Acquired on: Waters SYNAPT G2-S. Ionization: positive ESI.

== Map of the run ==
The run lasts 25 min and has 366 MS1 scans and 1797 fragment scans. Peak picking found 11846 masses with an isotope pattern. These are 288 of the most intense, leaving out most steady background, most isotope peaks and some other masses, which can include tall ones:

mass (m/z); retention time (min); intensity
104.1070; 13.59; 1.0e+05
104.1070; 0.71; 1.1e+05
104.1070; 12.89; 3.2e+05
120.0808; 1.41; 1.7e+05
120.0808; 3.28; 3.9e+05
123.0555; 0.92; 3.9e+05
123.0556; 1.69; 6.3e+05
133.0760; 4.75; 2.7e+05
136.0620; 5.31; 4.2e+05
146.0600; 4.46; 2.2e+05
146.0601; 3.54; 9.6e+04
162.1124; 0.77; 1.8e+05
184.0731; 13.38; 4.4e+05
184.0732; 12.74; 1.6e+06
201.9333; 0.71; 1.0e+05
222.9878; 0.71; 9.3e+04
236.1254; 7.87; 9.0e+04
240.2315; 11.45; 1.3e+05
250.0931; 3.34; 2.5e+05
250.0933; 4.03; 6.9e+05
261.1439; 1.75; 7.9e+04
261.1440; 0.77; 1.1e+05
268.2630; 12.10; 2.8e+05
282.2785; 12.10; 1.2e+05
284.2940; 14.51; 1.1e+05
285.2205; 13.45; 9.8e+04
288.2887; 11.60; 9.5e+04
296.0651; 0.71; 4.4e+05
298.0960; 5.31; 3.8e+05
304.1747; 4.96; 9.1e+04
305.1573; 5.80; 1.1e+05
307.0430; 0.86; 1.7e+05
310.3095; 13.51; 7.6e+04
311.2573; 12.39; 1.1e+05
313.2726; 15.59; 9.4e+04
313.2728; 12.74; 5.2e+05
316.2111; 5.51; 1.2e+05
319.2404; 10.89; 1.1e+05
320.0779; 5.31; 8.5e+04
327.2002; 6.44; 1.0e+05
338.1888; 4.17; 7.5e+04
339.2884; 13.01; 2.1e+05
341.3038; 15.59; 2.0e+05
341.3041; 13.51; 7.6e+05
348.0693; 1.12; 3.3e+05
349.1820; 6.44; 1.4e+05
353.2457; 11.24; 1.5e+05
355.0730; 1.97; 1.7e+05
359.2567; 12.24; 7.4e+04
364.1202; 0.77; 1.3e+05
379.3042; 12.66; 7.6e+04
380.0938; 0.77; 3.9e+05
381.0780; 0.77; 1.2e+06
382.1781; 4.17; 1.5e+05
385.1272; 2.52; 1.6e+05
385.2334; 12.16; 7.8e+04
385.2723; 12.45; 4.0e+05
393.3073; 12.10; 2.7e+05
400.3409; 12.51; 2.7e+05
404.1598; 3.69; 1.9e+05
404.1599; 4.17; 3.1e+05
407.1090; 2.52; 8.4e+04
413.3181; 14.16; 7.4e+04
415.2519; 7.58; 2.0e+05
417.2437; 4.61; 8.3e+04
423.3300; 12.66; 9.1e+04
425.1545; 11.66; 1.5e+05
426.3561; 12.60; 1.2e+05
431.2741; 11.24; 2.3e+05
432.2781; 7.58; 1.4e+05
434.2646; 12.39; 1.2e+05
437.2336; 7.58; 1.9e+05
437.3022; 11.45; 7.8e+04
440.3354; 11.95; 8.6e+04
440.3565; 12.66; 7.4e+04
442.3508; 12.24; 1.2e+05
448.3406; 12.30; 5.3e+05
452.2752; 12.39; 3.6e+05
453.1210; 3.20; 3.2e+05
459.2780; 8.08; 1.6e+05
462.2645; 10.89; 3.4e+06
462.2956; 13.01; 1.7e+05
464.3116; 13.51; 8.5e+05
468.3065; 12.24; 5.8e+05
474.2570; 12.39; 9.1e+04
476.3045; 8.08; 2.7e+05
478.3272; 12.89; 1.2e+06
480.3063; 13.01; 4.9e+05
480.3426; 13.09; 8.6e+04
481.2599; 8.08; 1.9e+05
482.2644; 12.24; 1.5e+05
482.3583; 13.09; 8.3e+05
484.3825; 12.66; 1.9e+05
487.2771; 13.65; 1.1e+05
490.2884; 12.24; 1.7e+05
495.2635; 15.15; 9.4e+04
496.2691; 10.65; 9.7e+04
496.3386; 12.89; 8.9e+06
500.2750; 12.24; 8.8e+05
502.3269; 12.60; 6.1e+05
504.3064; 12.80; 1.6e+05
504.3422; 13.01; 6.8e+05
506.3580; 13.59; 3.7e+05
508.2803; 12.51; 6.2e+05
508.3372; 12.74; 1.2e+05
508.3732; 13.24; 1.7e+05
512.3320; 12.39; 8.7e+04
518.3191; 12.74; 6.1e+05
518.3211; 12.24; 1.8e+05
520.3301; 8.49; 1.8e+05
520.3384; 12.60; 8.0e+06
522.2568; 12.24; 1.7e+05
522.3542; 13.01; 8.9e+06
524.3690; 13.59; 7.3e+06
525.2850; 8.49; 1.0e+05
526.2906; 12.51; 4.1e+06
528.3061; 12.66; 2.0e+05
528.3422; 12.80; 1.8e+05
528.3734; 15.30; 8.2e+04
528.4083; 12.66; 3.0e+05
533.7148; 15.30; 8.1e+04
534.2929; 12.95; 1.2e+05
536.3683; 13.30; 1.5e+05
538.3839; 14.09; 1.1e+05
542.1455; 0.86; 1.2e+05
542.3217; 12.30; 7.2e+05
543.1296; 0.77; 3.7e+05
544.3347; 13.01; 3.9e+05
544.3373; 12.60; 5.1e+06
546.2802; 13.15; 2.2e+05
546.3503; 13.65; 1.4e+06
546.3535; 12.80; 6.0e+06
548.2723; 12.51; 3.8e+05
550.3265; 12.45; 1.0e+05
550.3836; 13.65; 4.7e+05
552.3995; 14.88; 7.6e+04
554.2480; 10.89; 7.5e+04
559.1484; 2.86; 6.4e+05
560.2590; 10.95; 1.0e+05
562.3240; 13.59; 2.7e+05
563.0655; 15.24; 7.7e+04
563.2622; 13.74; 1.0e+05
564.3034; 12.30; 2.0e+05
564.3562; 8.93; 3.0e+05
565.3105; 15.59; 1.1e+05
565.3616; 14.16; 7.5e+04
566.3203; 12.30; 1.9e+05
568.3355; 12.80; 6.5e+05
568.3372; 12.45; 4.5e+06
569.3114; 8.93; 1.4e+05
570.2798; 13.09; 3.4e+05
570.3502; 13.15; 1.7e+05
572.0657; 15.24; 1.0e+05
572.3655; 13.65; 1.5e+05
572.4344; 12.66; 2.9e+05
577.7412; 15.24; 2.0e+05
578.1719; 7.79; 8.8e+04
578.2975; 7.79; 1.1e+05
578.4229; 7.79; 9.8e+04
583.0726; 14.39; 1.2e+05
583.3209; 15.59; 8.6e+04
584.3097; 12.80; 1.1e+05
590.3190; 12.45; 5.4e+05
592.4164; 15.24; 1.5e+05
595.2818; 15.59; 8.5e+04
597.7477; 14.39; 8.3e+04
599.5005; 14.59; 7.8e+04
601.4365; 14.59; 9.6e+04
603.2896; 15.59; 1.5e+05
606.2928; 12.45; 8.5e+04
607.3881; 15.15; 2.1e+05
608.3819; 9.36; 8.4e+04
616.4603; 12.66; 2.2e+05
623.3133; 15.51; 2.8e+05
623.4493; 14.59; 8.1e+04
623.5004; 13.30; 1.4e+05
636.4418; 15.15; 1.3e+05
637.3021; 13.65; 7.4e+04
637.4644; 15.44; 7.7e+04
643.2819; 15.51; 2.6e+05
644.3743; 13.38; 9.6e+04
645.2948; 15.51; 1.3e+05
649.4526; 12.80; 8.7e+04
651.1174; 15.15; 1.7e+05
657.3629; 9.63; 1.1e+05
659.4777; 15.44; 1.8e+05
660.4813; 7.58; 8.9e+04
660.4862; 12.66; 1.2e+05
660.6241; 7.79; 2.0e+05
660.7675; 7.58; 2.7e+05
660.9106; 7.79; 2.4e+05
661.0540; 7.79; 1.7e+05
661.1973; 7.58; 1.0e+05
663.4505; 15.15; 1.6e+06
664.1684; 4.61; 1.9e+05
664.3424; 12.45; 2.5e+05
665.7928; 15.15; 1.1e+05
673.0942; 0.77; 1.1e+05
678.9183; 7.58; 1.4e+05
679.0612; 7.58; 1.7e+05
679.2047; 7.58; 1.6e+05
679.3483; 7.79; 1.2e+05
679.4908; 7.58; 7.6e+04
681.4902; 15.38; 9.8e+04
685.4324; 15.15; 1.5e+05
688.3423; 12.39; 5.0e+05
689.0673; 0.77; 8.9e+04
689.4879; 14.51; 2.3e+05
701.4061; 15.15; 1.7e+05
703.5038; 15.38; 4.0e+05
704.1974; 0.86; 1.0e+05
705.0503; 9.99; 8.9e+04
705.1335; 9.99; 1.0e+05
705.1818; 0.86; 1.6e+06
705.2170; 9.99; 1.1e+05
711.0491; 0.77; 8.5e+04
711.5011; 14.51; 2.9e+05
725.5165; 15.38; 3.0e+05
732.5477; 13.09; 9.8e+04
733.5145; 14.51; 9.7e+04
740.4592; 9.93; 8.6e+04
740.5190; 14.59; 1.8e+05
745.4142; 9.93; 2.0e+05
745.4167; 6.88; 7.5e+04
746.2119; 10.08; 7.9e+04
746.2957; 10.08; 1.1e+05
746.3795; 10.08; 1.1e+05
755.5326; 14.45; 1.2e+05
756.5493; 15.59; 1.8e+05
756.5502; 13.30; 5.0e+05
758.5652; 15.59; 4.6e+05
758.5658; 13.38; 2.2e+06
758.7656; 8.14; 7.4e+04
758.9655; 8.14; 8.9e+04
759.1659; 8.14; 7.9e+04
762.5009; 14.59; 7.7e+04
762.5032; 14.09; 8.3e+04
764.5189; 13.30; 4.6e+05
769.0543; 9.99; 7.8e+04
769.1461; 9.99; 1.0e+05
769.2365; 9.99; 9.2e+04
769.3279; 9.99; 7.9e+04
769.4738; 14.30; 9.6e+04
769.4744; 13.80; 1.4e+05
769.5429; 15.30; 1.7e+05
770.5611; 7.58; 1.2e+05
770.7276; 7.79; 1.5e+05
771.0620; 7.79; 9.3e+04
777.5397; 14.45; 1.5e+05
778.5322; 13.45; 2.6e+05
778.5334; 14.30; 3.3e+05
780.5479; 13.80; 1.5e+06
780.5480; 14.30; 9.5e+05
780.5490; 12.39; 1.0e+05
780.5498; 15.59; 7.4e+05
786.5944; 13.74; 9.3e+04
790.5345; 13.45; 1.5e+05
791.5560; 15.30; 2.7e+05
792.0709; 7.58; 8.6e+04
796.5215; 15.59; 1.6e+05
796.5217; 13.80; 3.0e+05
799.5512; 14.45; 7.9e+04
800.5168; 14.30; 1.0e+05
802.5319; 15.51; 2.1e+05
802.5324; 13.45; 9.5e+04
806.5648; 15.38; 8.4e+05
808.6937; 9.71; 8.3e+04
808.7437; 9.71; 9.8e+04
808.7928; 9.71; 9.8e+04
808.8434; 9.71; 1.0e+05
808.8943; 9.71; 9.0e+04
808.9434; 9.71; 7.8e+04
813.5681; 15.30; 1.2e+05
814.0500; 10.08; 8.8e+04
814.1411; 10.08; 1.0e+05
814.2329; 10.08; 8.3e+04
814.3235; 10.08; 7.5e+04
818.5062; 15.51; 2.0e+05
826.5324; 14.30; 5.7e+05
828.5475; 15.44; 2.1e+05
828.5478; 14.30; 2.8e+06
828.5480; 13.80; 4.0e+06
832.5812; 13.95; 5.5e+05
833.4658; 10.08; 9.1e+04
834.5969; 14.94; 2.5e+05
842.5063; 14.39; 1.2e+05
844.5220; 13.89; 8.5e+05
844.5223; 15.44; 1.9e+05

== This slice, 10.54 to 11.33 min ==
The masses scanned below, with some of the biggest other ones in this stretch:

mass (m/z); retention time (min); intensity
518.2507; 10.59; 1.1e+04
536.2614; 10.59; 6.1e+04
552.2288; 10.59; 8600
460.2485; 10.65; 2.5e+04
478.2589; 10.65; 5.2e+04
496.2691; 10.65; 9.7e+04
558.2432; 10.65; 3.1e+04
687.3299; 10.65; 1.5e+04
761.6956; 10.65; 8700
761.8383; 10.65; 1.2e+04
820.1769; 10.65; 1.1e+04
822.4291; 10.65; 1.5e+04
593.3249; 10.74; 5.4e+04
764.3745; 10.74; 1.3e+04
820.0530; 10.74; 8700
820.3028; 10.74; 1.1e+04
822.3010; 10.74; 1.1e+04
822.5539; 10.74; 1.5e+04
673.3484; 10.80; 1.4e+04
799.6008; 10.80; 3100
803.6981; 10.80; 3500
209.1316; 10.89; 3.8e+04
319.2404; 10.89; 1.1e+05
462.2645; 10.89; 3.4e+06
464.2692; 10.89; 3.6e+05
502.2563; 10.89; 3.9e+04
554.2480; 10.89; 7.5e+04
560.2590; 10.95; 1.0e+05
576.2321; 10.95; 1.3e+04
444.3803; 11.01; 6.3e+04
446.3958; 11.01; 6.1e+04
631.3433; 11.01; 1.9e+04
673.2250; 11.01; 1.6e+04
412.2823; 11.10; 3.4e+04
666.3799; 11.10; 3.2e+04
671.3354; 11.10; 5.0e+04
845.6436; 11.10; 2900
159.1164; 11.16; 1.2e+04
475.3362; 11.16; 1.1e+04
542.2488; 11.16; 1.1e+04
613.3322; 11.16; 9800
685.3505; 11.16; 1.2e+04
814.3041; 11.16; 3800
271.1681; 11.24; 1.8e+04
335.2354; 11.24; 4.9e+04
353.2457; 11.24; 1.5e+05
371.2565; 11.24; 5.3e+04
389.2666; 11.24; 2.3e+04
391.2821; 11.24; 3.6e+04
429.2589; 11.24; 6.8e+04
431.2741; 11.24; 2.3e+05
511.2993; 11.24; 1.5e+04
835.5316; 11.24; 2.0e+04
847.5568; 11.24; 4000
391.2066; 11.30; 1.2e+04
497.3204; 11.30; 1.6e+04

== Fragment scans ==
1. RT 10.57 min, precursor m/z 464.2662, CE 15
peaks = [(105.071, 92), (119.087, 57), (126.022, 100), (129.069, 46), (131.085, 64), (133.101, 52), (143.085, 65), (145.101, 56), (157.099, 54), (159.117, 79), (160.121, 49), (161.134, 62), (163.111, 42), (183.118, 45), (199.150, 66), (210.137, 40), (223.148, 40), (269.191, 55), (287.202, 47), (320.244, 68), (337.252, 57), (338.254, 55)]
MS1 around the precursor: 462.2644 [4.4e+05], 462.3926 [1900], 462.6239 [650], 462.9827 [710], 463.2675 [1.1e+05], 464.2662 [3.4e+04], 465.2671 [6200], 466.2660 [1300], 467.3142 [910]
Small ions: 159.117 C12H15+, 145.101 C11H13+, 143.085 C11H11+, 133.101 C10H13+, 131.085 C10H11+.

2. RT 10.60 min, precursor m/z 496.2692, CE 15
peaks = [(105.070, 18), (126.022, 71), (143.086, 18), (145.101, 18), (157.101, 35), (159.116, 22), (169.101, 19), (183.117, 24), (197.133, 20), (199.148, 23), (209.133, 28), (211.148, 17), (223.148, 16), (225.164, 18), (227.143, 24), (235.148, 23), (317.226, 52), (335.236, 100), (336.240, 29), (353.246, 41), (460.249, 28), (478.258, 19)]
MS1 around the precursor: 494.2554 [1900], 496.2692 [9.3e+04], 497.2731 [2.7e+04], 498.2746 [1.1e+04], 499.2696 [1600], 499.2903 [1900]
Ion formula C26H42NO6S+; adduct and structure open. (p = 1.00). Likely class: Steroids and steroid derivatives.
Peak formulas, by exact mass: m/z 353.246 C24H33O2+ | m/z 335.236 C24H31O+ | m/z 317.226 C24H29+ | m/z 235.148 C18H19+ | m/z 227.143 C16H19O+ | m/z 225.164 C17H21+ | m/z 223.148 C17H19+ | m/z 211.148 C16H19+ | m/z 209.133 C16H17+ | m/z 199.148 C15H19+ | m/z 197.133 C15H17+ | m/z 183.117 C14H15+ | m/z 169.101 C13H13+ | m/z 159.116 C12H15+ | m/z 157.101 C12H13+ | m/z 145.101 C11H13+ | m/z 143.086 C11H11+ | m/z 126.022 C2H8NO3S+ | m/z 105.070 C8H9+

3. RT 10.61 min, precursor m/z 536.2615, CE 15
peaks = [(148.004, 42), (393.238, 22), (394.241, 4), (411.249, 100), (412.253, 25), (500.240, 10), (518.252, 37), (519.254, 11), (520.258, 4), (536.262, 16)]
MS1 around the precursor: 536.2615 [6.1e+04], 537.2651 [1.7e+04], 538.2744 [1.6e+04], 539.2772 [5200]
[M+Na]+ of C26H43NO7S; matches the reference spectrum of N(CCS(=O)(=O)O)C(=O)CCC(C)C1CCC2C3C(O)CC4CC(=O)CCC4(C)C3CC(O)C12C.
Peak formulas, by exact mass: m/z 536.262 C26H43NNaO7S+ precursor | m/z 411.249 C24H36NaO4+

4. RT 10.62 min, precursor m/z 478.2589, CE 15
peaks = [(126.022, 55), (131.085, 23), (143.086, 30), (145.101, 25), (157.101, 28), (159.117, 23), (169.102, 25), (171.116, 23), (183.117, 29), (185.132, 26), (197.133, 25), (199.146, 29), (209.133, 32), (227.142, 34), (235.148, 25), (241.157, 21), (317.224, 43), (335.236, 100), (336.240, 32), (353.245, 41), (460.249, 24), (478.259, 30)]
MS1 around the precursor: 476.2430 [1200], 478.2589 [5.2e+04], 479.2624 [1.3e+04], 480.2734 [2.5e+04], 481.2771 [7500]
Comes out with scan 2, and the two masses fit one molecule, C26H41NO6S, as [M+H]+ there and [M+H-H2O]+ here. That would make the ion C26H40NO5S+.
Peak formulas, by exact mass: m/z 478.259 C26H40NO5S+ precursor | m/z 335.236 C24H31O+ | m/z 235.148 C18H19+ | m/z 227.142 C16H19O+ | m/z 209.133 C16H17+ | m/z 197.133 C15H17+ | m/z 185.132 C14H17+ | m/z 183.117 C14H15+ | m/z 171.116 C13H15+ | m/z 169.102 C13H13+ | m/z 159.117 C12H15+ | m/z 157.101 C12H13+ | m/z 145.101 C11H13+ | m/z 143.086 C11H11+ | m/z 131.085 C10H11+ | m/z 126.022 C2H8NO3S+

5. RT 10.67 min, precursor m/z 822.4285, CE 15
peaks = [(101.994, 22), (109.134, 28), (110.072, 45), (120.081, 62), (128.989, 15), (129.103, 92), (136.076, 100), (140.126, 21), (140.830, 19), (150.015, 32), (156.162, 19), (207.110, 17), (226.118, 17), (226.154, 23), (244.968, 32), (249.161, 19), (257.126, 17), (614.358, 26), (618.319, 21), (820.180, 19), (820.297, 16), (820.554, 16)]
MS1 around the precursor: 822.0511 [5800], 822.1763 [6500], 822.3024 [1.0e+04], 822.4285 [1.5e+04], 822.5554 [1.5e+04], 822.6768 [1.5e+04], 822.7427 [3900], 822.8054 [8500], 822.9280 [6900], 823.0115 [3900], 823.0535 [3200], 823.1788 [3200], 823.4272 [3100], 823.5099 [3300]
Small ions: 136.076 C8H10NO+, 129.103 C6H13N2O+, 120.081 C8H10N+. The spectrum may be mixed.

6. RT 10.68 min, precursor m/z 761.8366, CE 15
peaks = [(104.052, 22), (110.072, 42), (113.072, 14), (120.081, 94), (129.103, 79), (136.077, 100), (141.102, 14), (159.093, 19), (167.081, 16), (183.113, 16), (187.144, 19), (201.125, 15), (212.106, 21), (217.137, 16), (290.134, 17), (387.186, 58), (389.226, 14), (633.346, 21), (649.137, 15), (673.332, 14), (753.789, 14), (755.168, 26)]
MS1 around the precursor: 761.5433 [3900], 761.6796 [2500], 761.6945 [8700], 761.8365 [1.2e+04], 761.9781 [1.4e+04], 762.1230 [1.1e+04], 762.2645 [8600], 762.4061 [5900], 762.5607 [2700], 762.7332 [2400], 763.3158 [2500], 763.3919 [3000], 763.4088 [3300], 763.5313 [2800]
Small ions: 129.103 C6H13N2O+, 120.081 C8H10N+, 113.072 C5H9N2O+. The spectrum may be mixed.

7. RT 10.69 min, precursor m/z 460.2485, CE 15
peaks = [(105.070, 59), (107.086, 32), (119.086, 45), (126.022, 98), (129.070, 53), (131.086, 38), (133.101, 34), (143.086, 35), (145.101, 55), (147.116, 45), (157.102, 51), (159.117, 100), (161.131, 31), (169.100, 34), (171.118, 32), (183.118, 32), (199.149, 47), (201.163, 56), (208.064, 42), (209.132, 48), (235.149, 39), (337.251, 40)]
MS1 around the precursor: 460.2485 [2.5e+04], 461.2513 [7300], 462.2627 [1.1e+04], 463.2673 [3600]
Comes out with scan 2, and together they fit one molecule, C26H41NO6S, as [M+H]+ there and [M+H-2H2O]+ here. That would make the ion C26H38NO4S+.
Peak formulas, by exact mass: m/z 337.251 C24H33O+ | m/z 235.149 C18H19+ | m/z 209.132 C16H17+ | m/z 208.064 C7H14NO4S+ | m/z 201.163 C15H21+ | m/z 199.149 C15H19+ | m/z 183.118 C14H15+ | m/z 171.118 C13H15+ | m/z 159.117 C12H15+ | m/z 157.102 C12H13+ | m/z 147.116 C11H15+ | m/z 145.101 C11H13+ | m/z 143.086 C11H11+ | m/z 133.101 C10H13+ | m/z 131.086 C10H11+ | m/z 129.070 C10H9+ | m/z 126.022 C2H8NO3S+ | m/z 119.086 C9H11+ | m/z 107.086 C8H11+ | m/z 105.070 C8H9+

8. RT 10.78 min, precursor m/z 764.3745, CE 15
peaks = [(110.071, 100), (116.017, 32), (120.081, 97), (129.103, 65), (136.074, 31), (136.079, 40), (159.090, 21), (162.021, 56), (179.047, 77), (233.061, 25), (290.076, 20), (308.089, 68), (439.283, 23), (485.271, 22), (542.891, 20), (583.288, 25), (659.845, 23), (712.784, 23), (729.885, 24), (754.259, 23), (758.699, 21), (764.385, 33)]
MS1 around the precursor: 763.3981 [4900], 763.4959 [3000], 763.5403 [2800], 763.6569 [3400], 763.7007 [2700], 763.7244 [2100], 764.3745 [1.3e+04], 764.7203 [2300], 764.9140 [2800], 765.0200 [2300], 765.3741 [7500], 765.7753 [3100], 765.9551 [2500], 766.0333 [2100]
Small ions: 129.103 C6H13N2O+, 120.081 C8H10N+. The spectrum may be mixed.

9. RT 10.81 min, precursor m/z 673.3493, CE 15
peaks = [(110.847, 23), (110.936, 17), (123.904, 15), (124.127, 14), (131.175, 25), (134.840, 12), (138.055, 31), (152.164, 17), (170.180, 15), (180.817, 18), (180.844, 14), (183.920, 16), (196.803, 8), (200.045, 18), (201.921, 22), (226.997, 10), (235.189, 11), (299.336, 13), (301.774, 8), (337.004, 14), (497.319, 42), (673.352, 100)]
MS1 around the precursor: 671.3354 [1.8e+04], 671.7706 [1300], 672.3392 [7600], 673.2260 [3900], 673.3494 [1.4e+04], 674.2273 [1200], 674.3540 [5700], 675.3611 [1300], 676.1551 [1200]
Losses from the precursor: C6H8O6 to 497.319. The spectrum may be mixed.

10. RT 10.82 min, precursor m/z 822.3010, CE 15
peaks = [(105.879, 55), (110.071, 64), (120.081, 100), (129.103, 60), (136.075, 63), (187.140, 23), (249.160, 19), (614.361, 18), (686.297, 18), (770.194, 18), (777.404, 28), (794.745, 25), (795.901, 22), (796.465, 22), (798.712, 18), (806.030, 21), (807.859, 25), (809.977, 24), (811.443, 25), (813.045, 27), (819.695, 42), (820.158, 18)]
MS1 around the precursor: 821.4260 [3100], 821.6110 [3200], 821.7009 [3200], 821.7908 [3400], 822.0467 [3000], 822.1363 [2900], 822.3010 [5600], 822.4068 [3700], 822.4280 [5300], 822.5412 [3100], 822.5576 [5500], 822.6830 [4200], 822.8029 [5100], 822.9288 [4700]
Small ions: 129.103 C6H13N2O+, 120.081 C8H10N+, 110.071 C5H8N3+. The spectrum may be mixed.

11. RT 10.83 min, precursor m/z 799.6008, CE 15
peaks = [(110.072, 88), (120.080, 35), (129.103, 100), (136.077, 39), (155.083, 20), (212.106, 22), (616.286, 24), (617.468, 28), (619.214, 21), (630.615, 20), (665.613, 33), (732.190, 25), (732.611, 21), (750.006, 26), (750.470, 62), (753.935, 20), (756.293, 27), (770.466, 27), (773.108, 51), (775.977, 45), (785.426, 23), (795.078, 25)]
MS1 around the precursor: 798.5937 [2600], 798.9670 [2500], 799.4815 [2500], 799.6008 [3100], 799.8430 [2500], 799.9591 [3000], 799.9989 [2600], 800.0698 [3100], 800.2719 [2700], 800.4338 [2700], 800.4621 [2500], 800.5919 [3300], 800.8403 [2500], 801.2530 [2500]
Small ions: 129.103 C6H13N2O+, 120.080 C8H10N+. The spectrum may be mixed.

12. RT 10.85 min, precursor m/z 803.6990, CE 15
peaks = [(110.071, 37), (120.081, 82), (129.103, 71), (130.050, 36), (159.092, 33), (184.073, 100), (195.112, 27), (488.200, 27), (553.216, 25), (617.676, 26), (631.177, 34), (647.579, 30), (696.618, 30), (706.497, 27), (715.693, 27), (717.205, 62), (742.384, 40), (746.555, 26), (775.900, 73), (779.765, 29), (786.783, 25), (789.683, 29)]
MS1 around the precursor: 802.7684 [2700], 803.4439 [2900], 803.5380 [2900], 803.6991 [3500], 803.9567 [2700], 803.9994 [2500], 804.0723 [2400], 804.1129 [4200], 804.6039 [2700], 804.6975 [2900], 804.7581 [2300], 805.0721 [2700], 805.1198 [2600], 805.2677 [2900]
Small ions: 130.050 C5H8NO3+, 129.103 C6H13N2O+, 120.081 C8H10N+, 110.071 C5H8N3+. The spectrum may be mixed.

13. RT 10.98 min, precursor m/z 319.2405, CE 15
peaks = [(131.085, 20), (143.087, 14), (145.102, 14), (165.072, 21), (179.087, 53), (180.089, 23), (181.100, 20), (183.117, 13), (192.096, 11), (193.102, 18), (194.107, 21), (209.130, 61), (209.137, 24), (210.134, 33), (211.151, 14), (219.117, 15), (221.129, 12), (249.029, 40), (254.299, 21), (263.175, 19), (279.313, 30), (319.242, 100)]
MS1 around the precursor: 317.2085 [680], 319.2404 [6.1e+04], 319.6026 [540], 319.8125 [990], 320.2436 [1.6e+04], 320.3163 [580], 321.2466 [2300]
Tentative composition C24H31+. This ion alone may not settle the call. Much of the strong signal is not assigned to this ion.

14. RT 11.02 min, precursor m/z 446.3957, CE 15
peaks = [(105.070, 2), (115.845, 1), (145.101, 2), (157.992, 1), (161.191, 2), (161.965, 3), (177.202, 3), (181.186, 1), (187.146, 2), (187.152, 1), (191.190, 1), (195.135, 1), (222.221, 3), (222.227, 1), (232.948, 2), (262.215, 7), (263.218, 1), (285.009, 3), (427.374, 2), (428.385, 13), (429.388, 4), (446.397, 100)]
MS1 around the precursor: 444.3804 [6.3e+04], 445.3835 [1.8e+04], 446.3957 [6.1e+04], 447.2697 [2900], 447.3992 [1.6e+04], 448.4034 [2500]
Tentative composition C29H52NO2+. This scan alone may not settle the call.

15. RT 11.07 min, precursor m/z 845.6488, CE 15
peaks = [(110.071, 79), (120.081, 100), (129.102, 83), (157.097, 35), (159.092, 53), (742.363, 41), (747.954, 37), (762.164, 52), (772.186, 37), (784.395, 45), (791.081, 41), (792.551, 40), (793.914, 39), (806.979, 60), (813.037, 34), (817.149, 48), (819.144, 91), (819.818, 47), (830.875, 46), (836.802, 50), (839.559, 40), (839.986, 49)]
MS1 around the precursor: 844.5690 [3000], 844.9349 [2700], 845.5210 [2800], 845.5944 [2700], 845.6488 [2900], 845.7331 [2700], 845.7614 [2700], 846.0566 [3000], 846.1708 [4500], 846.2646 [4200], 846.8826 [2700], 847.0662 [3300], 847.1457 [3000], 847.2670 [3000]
Small ions: 159.092 C10H11N2+, 120.081 C8H10N+, 110.071 C5H8N3+. The spectrum may be mixed.

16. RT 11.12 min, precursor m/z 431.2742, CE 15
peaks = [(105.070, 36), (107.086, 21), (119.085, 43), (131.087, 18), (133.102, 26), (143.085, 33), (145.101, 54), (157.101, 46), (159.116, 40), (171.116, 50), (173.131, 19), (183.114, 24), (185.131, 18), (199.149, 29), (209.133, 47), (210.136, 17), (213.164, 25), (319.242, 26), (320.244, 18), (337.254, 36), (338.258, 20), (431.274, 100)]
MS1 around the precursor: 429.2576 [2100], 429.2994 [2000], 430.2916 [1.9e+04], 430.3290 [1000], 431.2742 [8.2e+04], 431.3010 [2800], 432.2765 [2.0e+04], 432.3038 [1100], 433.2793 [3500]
Small ions: 171.116 C13H15+, 159.116 C12H15+, 157.101 C12H13+, 145.101 C11H13+, 143.085 C11H11+, 133.102 C10H13+, 119.085 C9H11+, 107.086 C8H11+, 105.070 C8H9+.

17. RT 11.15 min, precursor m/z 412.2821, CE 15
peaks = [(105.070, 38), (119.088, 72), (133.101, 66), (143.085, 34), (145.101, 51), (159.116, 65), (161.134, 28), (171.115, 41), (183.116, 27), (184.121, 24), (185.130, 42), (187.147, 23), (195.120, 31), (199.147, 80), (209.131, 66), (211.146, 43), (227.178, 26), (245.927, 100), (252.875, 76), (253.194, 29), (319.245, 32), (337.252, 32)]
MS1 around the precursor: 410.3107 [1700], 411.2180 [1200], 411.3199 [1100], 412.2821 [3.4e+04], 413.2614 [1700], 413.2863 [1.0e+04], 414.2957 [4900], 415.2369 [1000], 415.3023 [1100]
Tentative composition C26H38NO3+. This ion alone may not settle the call.

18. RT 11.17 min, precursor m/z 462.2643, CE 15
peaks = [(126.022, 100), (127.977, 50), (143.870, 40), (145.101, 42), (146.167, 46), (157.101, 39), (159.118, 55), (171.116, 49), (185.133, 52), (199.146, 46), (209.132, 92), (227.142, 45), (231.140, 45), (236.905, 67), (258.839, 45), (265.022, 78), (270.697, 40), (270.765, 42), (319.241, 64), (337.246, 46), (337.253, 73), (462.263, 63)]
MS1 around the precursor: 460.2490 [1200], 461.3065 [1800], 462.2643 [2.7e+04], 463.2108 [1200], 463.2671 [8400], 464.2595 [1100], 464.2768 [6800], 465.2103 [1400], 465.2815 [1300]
Small ions: 171.116 C13H15+, 159.118 C12H15+, 157.101 C12H13+, 145.101 C11H13+.

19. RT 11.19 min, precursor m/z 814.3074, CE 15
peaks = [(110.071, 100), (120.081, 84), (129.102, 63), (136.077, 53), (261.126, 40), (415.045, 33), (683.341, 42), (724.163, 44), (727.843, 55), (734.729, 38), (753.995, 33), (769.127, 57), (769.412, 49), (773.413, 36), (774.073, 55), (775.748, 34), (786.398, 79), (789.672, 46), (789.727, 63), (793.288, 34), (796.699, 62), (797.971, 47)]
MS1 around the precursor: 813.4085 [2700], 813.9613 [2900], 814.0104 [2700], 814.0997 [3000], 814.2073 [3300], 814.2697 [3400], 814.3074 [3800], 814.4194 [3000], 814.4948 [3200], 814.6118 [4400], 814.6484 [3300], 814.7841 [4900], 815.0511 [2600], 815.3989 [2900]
Small ions: 120.081 C8H10N+, 110.071 C5H8N3+. The spectrum may be mixed.

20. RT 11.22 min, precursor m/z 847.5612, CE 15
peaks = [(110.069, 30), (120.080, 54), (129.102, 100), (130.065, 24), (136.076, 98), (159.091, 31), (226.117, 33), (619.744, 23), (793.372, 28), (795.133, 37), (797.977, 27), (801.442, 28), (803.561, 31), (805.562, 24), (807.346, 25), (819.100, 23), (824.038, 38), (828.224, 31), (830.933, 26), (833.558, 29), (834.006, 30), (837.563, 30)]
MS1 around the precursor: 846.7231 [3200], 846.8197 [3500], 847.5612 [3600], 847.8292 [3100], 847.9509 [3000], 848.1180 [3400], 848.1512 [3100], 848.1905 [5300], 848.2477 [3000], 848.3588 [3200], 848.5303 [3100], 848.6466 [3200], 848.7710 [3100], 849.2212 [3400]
Small ions: 159.091 C10H11N2+, 130.065 C9H8N+. The spectrum may be mixed.

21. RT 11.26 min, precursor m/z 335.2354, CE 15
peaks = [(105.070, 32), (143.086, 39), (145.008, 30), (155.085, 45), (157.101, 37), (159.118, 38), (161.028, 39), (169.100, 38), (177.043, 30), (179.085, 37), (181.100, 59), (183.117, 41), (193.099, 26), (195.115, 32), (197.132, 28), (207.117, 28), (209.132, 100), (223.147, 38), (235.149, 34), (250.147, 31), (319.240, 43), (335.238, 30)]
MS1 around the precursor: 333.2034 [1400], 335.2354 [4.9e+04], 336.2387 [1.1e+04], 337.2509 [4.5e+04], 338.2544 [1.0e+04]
Ion formula C24H31O+; adduct and structure open. This ion alone may not settle the call. (p = 0.95).
Peak formulas, by exact mass: m/z 335.238 C24H31O+ precursor | m/z 235.149 C18H19+ | m/z 223.147 C17H19+ | m/z 209.132 C16H17+ | m/z 207.117 C16H15+ | m/z 197.132 C15H17+ | m/z 183.117 C14H15+ | m/z 181.100 C14H13+ | m/z 179.085 C14H11+ | m/z 159.118 C12H15+ | m/z 157.101 C12H13+ | m/z 155.085 C12H11+ | m/z 143.086 C11H11+ | m/z 105.070 C8H9+

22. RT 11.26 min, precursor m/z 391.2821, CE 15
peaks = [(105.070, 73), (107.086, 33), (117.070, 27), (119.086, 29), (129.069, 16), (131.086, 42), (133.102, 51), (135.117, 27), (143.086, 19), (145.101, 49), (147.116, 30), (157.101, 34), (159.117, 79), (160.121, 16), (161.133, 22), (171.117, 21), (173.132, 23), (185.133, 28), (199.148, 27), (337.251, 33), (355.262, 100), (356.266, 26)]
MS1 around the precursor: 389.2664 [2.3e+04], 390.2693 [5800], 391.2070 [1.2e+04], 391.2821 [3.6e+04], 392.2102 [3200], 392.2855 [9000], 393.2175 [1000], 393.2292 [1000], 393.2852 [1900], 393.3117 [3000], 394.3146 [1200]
C24H39O4+; most likely C24H38O4 as [M+H]+. No structure assigned. (p = 0.77). Likely class: Steroids and steroid derivatives.
Peak formulas, by exact mass: m/z 355.262 C24H35O2+ (2 H2O lost) | m/z 337.251 C24H33O+ (3 H2O lost) | m/z 199.148 C15H19+ | m/z 185.133 C14H17+ | m/z 171.117 C13H15+ | m/z 161.133 C12H17+ | m/z 159.117 C12H15+ | m/z 157.101 C12H13+ | m/z 147.116 C11H15+ | m/z 145.101 C11H13+ | m/z 143.086 C11H11+ | m/z 135.117 C10H15+ | m/z 133.102 C10H13+ | m/z 131.086 C10H11+ | m/z 129.069 C10H9+ | m/z 119.086 C9H11+ | m/z 117.070 C9H9+ | m/z 107.086 C8H11+ | m/z 105.070 C8H9+
Chance of each structure for C24H38O4 [M+H]+: CC(CCC(=O)O)C1CCC2C3CC(=O)C4CC(O)CCC4(C)C3CCC12C, p=0.09 | 3beta,7beta-Dihydroxychol-5-en-24-oic Acid, CC(CCC(=O)O)C1CCC2C3C(O)C=C4CC(O)CCC4(C)C3CCC12C, p=0.05 | something else, p=0.86

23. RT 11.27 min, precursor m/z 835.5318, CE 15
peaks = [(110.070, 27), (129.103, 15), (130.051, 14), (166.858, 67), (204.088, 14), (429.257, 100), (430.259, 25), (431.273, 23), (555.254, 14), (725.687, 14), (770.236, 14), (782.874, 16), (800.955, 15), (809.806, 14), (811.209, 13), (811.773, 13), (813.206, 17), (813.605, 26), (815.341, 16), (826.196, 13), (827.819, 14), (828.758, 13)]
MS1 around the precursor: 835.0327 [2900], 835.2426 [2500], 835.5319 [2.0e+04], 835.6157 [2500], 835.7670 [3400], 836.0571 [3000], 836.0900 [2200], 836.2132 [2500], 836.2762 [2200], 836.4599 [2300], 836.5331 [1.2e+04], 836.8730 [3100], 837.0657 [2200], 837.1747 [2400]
Small ions: 130.051 C5H8NO3+, 129.103 C6H13N2O+. The spectrum may be mixed.

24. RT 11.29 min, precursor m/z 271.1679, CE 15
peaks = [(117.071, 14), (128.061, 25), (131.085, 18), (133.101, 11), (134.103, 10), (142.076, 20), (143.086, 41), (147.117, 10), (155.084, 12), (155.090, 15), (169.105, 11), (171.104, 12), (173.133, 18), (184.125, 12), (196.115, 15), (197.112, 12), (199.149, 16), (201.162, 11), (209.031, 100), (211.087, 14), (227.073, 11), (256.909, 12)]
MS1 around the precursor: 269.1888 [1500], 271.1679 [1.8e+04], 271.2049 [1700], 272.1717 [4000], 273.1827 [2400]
Tentative composition C18H23O2+. Much of the strong signal is not assigned to this ion.

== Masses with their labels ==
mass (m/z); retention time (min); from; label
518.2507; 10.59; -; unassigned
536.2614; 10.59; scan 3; putatively CC(CCC(=O)NCCS(=O)(=O)O)C1CCC2C3C(O)CC4CC(=O)CCC4(C)C3CC(O)C12C, C26H43NO7S [M+Na]+
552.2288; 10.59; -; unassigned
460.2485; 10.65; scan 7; tentatively C26H38NO4S+
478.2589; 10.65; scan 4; C26H40NO5S+
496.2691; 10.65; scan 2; C26H42NO6S+
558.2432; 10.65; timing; probably [M+2Na-H]+ of the molecule that gives 536.2614 (C26H43NO7S)
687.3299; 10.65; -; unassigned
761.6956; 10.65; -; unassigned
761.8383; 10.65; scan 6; unassigned
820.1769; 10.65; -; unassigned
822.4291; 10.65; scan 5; unassigned
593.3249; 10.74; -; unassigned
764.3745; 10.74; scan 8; unassigned
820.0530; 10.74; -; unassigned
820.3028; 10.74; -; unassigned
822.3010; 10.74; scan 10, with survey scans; probably an isotope peak of 820.3028
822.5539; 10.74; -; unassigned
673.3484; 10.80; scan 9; unassigned
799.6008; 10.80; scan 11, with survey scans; probably an isotope peak of 799.2574
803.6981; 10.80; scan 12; unassigned
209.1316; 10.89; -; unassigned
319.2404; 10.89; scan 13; tentatively C24H31+ (the spectrum may be mixed)
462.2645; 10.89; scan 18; unassigned
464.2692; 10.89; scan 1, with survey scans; probably an isotope peak of 462.2645
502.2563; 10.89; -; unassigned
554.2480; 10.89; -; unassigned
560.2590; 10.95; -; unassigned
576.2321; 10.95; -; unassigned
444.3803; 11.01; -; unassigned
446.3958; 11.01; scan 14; tentatively C29H52NO2+
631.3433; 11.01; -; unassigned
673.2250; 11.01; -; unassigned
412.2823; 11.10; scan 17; tentatively C26H38NO3+
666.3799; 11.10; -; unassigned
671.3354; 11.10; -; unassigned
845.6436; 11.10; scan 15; unassigned
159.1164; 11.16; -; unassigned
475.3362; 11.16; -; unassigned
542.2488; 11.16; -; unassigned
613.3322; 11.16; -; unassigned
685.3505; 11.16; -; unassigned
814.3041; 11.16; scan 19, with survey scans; probably an isotope peak of 813.7956
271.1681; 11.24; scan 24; tentatively C18H23O2+ (the spectrum may be mixed)
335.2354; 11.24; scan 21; probably C24H31O+
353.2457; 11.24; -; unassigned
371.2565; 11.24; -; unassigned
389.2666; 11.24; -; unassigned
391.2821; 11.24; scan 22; probably C24H38O4 [M+H]+
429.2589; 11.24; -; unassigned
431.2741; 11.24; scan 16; unassigned
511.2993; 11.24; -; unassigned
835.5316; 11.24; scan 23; unassigned
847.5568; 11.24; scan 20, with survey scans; probably an isotope peak of 847.2177
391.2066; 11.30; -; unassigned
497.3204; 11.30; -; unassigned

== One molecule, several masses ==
- At 10.59 min, 2 masses probably come from one molecule, putatively CC(CCC(=O)NCCS(=O)(=O)O)C1CCC2C3C(O)CC4CC(=O)CCC4(C)C3CC(O)C12C (C26H43NO7S): 536.2614 [M+Na]+ and 558.2432 [M+2Na-H]+.